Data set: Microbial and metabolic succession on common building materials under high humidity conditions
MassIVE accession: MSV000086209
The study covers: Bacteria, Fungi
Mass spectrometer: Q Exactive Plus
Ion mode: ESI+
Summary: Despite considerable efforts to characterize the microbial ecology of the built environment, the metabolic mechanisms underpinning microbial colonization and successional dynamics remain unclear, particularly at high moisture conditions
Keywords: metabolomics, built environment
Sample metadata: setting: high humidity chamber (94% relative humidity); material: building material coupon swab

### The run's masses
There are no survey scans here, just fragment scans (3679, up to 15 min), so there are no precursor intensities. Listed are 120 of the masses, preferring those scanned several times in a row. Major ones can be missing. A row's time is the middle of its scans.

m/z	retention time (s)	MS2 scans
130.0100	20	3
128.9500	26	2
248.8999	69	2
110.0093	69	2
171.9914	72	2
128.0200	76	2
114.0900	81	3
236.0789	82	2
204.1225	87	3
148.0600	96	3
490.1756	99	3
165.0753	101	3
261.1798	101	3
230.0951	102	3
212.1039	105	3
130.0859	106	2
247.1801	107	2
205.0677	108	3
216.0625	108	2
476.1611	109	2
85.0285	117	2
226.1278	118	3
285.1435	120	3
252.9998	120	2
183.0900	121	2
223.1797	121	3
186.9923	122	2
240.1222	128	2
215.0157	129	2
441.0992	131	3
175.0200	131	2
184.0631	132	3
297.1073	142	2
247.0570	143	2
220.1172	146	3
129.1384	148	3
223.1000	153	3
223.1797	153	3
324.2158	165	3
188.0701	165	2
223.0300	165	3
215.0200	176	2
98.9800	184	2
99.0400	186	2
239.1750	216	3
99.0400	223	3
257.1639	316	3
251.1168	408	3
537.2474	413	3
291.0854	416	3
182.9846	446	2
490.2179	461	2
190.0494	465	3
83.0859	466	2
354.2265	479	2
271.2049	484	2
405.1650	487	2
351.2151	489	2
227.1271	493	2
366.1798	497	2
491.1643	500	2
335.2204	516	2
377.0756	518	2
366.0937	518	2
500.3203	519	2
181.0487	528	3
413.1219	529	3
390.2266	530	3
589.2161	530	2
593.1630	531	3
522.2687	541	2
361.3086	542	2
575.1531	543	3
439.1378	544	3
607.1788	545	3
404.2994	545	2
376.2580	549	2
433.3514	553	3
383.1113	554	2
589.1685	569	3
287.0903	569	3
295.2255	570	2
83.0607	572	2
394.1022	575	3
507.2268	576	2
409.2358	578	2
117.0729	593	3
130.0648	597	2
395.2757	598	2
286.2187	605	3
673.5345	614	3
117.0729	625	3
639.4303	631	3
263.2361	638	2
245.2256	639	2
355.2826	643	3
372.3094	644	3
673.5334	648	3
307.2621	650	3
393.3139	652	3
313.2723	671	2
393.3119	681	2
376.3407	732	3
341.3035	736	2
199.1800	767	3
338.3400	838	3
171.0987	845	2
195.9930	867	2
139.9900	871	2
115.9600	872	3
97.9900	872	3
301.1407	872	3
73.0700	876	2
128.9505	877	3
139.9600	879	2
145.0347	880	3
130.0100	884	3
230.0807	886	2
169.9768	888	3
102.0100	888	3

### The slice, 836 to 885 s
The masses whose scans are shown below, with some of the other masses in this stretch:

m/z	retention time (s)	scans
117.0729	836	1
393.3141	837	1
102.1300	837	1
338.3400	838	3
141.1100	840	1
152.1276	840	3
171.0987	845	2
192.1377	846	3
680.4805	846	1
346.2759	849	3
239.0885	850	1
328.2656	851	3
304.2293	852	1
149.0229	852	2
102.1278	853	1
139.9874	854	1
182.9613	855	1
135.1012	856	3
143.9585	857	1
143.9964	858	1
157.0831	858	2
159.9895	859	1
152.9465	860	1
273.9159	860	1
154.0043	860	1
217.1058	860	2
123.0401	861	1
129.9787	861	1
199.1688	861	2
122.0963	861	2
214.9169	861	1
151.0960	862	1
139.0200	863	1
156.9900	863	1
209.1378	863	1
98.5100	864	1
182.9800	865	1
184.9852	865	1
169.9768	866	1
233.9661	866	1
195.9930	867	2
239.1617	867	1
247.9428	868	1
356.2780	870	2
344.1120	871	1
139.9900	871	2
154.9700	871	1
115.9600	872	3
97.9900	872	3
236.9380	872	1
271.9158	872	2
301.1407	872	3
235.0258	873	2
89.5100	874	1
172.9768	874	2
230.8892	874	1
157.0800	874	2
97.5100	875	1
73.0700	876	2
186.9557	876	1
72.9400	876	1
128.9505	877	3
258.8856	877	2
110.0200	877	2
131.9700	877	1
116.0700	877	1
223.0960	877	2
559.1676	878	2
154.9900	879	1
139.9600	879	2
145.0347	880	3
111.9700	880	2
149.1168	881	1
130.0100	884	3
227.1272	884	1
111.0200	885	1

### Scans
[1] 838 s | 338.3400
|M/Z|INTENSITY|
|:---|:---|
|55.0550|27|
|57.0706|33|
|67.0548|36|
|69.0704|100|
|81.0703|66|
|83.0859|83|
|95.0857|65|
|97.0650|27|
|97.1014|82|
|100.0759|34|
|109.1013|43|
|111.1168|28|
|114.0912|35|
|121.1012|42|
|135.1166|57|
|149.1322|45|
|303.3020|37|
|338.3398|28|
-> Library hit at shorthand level: FA 22:1 amide | C22H43NO | [M+H]+. Compound class: fatty acid amide.

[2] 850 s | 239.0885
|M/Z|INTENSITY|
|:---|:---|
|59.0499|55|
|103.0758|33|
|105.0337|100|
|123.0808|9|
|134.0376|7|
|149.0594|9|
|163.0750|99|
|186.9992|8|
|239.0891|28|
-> Tentative formulas, best first: C10H16NaO5+ 0.17. Small ions: 123.0808 C8H11O+, 103.0758 C5H11O2+, 59.0499 C3H7O+.

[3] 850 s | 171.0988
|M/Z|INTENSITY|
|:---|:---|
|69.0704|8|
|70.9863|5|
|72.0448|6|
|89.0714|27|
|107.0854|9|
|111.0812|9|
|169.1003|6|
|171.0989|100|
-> Composition C7H16NaO3+; not identified further. Another ion of the same compound would help confirm this.

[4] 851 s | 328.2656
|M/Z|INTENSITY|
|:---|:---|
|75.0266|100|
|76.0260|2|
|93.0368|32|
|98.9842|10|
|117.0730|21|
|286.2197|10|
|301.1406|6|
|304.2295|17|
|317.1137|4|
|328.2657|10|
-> Tentative formulas, best first: C19H38NOS+ 0.16.

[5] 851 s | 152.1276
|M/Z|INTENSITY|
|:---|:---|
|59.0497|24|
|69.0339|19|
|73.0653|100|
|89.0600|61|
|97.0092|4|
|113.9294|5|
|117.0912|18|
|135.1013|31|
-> Peaks explained: 135.1013 C6H15O3+, 89.0600 C4H9O2+, 73.0653 C4H9O+, 59.0497 C3H7O+. Likely 2-(2-Ethoxyethoxy)ethanol, CCOCCOCCO (C6H14O3, [M+NH4]+). Class: Organooxygen compounds.
Ranked candidates for C6H14O3 [M+NH4]+:
  2-(2-Ethoxyethoxy)ethanol, CCOCCOCCO (0.80)
  something else (0.20)

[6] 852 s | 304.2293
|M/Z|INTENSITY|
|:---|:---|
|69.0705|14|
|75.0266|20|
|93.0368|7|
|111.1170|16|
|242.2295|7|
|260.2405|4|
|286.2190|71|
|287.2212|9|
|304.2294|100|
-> Tentative formulas, best first: C16H34NO2S+ 0.59. If right, neutral C16H33NO2S, [M+H]+. Under C16H34NO2S+: peaks explained: 286.2190 C16H32NOS+, 260.2405 C15H34NS+, 111.1170 C8H15+, 93.0368 C3H9OS+, 75.0266 C3H7S+, 69.0705 C5H9+. Neutral losses: H2O to 286.2190.

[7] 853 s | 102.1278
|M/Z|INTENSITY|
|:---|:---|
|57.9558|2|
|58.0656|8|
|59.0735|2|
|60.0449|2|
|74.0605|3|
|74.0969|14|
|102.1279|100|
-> Likely formula C6H15N ([M+H]+, ion C6H16N+). Class: Organonitrogen compounds.
Ranked candidates for C6H15N [M+H]+:
  Triethylamine, CCN(CC)CC (0.43)
  something else (0.57)

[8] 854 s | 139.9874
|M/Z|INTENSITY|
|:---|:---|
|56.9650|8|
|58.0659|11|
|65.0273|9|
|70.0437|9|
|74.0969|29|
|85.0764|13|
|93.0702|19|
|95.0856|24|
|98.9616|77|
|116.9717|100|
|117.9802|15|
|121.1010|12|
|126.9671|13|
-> No confident match or formula.

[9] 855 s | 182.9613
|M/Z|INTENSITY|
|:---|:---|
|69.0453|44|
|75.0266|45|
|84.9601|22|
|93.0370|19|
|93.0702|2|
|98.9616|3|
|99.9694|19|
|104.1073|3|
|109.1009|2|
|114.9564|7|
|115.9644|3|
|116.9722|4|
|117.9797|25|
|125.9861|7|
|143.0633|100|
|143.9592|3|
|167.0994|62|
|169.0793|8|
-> Likely inorganic or metal-containing ion. A better scan would help confirm this.

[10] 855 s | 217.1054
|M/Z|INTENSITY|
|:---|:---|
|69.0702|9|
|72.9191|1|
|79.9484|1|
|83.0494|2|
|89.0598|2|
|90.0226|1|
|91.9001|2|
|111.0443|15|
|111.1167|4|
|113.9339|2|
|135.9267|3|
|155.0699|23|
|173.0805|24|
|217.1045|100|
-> Tentative formulas, best first: C10H17O5+ 0.39. Small ions: 111.1167 C8H15+, 111.0443 C6H7O2+, 89.0598 C4H9O2+, 83.0494 C5H7O+.

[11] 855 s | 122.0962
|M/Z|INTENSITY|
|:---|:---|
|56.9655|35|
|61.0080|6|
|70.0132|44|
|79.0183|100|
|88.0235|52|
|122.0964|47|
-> Best ion formula, uncertain: C8H12N+. This spectrum alone may not be enough to confirm it. Much of the strong signal is not assigned to this ion.

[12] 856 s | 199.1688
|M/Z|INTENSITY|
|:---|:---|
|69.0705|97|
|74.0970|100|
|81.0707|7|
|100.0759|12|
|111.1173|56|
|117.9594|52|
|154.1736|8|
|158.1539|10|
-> Fragments: 111.1173 C8H15+, 81.0707 C6H9+, 69.0705 C5H9+. Likely formula C12H22O2 ([M+H]+, ion C12H23O2+).

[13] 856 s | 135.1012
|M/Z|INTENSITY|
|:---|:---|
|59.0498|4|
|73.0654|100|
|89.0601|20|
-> Likely 2-(2-Ethoxyethoxy)ethanol, CCOCCOCCO (C6H14O3, [M+H]+). Class: Organooxygen compounds.
Ranked candidates for C6H14O3 [M+H]+:
  2-(2-Ethoxyethoxy)ethanol, CCOCCOCCO (0.80)
  something else (0.20)

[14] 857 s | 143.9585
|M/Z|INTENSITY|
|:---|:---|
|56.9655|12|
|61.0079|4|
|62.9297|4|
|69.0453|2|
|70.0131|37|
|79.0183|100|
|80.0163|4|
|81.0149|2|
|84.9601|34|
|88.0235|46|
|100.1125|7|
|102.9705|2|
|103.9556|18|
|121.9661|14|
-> Likely inorganic or metal-containing ion. A better scan would help confirm this.

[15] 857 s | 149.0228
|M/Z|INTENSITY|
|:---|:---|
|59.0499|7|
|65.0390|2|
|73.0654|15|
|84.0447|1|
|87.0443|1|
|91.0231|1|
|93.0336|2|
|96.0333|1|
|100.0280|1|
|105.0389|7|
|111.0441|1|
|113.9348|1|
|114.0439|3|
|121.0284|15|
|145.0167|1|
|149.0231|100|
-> Peaks explained: 121.0284 C7H5O2+, 65.0390 C5H5+. Composition C8H5O3+; not identified further.

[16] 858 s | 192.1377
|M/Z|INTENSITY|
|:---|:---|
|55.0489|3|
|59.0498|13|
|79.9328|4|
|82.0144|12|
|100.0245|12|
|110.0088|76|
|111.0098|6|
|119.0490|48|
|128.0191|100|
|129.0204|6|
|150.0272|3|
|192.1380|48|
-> Best ion formula, uncertain: C12H18NO+. A better scan would help confirm this. Much of the strong signal is not assigned to this ion.

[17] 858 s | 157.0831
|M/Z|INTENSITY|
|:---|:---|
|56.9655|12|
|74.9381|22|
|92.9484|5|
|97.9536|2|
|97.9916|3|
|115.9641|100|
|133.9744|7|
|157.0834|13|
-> Composition C6H14NaO3+; not identified further. Another ion of the same compound would help confirm this. Much of the strong signal is not assigned to this ion.

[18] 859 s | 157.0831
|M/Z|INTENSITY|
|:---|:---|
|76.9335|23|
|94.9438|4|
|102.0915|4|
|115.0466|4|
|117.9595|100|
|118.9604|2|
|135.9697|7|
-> Composition C6H14NaO3+; not identified further. Another ion of the same compound would help confirm this. Much of the strong signal is not assigned to this ion.

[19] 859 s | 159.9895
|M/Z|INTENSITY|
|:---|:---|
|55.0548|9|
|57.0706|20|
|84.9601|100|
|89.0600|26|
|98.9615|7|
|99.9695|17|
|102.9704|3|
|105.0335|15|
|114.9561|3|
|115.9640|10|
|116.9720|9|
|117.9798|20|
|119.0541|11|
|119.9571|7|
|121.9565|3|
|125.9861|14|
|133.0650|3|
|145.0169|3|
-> Neutral losses: C2H2O to 117.9798, C2H4O2 to 99.9695.

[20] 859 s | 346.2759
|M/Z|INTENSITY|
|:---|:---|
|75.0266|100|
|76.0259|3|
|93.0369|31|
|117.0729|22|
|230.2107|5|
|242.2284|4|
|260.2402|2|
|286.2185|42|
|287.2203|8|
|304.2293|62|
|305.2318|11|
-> Tentative formulas, best first: C19H40NO2S+ 0.18. Neutral losses: C3H6 to 304.2293.

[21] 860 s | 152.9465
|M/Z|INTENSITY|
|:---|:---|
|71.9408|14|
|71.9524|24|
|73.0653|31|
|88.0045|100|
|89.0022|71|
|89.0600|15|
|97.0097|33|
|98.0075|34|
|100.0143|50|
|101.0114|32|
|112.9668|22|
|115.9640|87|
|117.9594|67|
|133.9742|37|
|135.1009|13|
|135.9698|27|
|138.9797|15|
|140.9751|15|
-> No annotation.

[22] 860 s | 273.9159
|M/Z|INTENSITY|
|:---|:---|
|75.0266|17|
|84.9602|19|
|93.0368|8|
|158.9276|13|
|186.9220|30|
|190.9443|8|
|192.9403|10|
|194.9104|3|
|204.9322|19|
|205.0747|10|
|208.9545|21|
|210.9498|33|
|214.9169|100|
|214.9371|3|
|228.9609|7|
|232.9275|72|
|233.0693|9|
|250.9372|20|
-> Likely inorganic or metal-containing ion.

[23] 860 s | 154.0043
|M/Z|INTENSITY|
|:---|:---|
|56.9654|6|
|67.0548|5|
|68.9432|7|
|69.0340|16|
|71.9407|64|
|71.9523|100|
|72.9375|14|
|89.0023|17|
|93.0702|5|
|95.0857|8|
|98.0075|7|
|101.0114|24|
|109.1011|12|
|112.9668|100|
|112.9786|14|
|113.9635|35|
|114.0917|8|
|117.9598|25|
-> Not annotated.

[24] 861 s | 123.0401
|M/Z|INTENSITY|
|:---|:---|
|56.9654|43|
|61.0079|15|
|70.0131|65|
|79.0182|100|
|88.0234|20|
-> Likely magnesium adduct ion: MgC4H7N2O+.

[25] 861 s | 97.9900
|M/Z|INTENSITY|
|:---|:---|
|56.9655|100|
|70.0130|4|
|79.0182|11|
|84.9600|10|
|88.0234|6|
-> Likely inorganic or metal-containing ion. A better scan would help confirm this.

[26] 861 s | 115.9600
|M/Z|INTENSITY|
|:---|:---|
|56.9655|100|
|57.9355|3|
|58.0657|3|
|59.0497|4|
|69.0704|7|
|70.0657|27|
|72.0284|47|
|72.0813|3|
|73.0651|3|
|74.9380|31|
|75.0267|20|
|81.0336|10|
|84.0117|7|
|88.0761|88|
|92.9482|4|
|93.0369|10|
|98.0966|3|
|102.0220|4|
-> Not annotated.

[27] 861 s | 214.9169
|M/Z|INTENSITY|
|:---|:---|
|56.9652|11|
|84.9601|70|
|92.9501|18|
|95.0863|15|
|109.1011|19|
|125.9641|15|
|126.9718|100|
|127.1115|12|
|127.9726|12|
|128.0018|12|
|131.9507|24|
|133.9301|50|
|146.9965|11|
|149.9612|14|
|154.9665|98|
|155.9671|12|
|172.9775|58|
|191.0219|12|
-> Likely inorganic or metal-containing ion.

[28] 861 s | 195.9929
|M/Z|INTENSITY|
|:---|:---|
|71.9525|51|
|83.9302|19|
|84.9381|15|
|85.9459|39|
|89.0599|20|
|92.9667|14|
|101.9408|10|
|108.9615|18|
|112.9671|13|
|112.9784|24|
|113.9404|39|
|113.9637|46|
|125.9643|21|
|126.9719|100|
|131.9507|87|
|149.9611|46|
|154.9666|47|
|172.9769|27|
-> Likely inorganic or metal-containing ion.

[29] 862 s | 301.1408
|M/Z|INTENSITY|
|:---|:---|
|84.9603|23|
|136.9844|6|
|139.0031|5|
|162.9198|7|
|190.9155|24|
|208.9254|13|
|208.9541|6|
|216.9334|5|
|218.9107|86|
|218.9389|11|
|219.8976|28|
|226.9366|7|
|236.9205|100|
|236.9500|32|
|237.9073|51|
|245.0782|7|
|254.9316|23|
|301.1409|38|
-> Best ion formula, uncertain: C18H21O4+. May be an in-source fragment. Much of the strong signal is not assigned to this ion.

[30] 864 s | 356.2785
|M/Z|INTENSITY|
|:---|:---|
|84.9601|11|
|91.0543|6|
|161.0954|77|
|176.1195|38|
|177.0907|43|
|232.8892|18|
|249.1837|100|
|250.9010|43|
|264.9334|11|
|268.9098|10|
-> Best ion formula, uncertain: C20H38NO4+. A better scan would help confirm this. Much of the strong signal is not assigned to this ion.

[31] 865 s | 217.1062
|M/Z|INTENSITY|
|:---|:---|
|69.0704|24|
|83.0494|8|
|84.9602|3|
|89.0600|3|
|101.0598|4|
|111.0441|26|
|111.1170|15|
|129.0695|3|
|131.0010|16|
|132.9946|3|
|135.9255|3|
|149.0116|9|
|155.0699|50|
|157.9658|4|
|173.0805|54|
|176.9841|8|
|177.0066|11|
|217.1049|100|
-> Tentative formulas, best first: C10H17O5+ 0.90. If right, neutral C10H16O5, [M+H]+. Under C10H17O5+: fragments: 173.0805 C8H13O4+, 155.0699 C8H11O3+.

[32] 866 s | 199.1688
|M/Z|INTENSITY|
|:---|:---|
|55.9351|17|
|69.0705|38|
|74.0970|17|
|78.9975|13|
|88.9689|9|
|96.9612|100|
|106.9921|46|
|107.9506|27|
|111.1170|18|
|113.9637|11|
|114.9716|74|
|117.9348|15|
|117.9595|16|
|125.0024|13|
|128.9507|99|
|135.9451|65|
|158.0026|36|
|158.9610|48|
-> Fragment formulas: 111.1170 C8H15+, 69.0705 C5H9+. Best ion formula, uncertain: C12H23O2+. Much of the strong signal is not assigned to this ion.

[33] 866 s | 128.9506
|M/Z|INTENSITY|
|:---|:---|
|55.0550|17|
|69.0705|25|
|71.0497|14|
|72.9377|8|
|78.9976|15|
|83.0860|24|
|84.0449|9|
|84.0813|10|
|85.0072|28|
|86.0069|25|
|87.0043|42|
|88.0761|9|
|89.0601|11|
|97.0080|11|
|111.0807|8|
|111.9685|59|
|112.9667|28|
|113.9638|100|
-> Not annotated.

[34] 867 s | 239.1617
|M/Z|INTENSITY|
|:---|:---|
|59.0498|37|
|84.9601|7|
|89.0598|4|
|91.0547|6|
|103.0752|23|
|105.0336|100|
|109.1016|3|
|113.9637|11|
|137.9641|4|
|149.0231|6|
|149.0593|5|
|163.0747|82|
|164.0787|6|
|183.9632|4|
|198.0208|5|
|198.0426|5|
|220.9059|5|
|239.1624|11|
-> Best ion formula, uncertain: C12H24NaO3+. This spectrum alone may not be enough to confirm it.

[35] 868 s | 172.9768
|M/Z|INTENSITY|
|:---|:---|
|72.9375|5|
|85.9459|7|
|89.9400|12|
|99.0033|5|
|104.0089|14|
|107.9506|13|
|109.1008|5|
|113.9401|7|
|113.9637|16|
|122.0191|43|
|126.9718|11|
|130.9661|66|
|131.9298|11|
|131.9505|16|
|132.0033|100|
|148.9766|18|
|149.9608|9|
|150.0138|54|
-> Likely inorganic or metal-containing ion.

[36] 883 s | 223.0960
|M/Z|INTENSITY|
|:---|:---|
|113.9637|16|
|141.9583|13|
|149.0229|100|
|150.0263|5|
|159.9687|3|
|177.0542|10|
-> [M+H]+ of C12H14O4: Diethyl phthalate, CCOC(=O)c1ccccc1C(=O)OCC. Class: Benzene and substituted derivatives.
Ranked candidates for C12H14O4 [M+H]+:
  Diethyl phthalate, CCOC(=O)c1ccccc1C(=O)OCC (0.95)
  something else (0.05)

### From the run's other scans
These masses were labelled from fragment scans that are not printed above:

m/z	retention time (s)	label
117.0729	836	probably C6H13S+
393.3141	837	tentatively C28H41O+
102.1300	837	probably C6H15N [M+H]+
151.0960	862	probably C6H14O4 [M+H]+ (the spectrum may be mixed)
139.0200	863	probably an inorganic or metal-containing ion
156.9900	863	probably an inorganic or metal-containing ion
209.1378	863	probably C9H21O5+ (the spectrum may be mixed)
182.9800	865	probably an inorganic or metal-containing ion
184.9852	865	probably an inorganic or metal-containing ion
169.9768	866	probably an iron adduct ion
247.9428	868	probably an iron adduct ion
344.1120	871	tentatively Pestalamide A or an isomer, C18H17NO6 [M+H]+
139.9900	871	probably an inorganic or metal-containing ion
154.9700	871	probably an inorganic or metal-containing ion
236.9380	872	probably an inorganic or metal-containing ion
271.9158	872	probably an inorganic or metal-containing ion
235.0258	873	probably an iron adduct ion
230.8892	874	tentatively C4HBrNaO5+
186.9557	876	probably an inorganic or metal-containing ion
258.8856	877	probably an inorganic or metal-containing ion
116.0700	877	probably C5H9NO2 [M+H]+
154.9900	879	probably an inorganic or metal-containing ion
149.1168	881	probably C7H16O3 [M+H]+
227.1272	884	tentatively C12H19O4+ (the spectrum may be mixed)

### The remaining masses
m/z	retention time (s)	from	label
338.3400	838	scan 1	putatively FA 22:1 amide, C22H43NO [M+H]+, usually a lab contaminant
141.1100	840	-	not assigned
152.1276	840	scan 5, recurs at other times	likely 2-(2-Ethoxyethoxy)ethanol, C6H14O3 [M+NH4]+, usually a lab contaminant (perhaps background, or a peak's tail)
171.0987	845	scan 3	probably C7H16NaO3+
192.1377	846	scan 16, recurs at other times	tentatively C12H18NO+ (the spectrum may be mixed) (perhaps background, or a peak's tail)
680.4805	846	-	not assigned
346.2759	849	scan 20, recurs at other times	not assigned (perhaps background, or a peak's tail)
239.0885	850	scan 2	not assigned
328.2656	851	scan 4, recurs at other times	not assigned (perhaps background, or a peak's tail)
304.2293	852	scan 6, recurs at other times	not assigned (perhaps background, or a peak's tail)
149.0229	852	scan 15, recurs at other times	probably C8H5O3+ (perhaps background, or a peak's tail)
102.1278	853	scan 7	probably C6H15N [M+H]+
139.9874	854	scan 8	not assigned
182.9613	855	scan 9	probably an inorganic or metal-containing ion
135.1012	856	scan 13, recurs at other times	likely 2-(2-Ethoxyethoxy)ethanol, C6H14O3 [M+H]+, usually a lab contaminant (perhaps background, or a peak's tail)
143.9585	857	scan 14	probably an inorganic or metal-containing ion
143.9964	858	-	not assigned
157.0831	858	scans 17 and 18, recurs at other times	probably C6H14NaO3+ (the spectrum may be mixed) (perhaps background, or a peak's tail)
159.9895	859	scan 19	not assigned
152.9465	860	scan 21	not assigned
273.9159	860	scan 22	probably an inorganic or metal-containing ion
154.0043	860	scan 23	not assigned
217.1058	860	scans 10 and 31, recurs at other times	not assigned (perhaps background, or a peak's tail)
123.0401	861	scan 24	probably a magnesium adduct ion
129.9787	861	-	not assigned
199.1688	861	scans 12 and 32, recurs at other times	probably C12H22O2 [M+H]+ (perhaps background, or a peak's tail)
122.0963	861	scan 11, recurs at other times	tentatively C8H12N+ (the spectrum may be mixed) (perhaps background, or a peak's tail)
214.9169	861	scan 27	probably an inorganic or metal-containing ion
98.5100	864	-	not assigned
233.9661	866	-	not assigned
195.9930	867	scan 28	probably an inorganic or metal-containing ion
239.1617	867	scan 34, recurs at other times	tentatively C12H24NaO3+ (perhaps background, or a peak's tail)
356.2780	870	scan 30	tentatively C20H38NO4+ (the spectrum may be mixed)
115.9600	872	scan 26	not assigned
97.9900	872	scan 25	probably an inorganic or metal-containing ion
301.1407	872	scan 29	tentatively C18H21O4+ (the spectrum may be mixed)
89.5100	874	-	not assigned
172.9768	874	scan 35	probably an inorganic or metal-containing ion
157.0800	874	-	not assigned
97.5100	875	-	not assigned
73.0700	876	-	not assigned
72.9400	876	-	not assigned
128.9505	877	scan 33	not assigned
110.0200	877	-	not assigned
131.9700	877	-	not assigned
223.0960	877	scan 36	Diethyl phthalate, C12H14O4 [M+H]+, usually a lab contaminant
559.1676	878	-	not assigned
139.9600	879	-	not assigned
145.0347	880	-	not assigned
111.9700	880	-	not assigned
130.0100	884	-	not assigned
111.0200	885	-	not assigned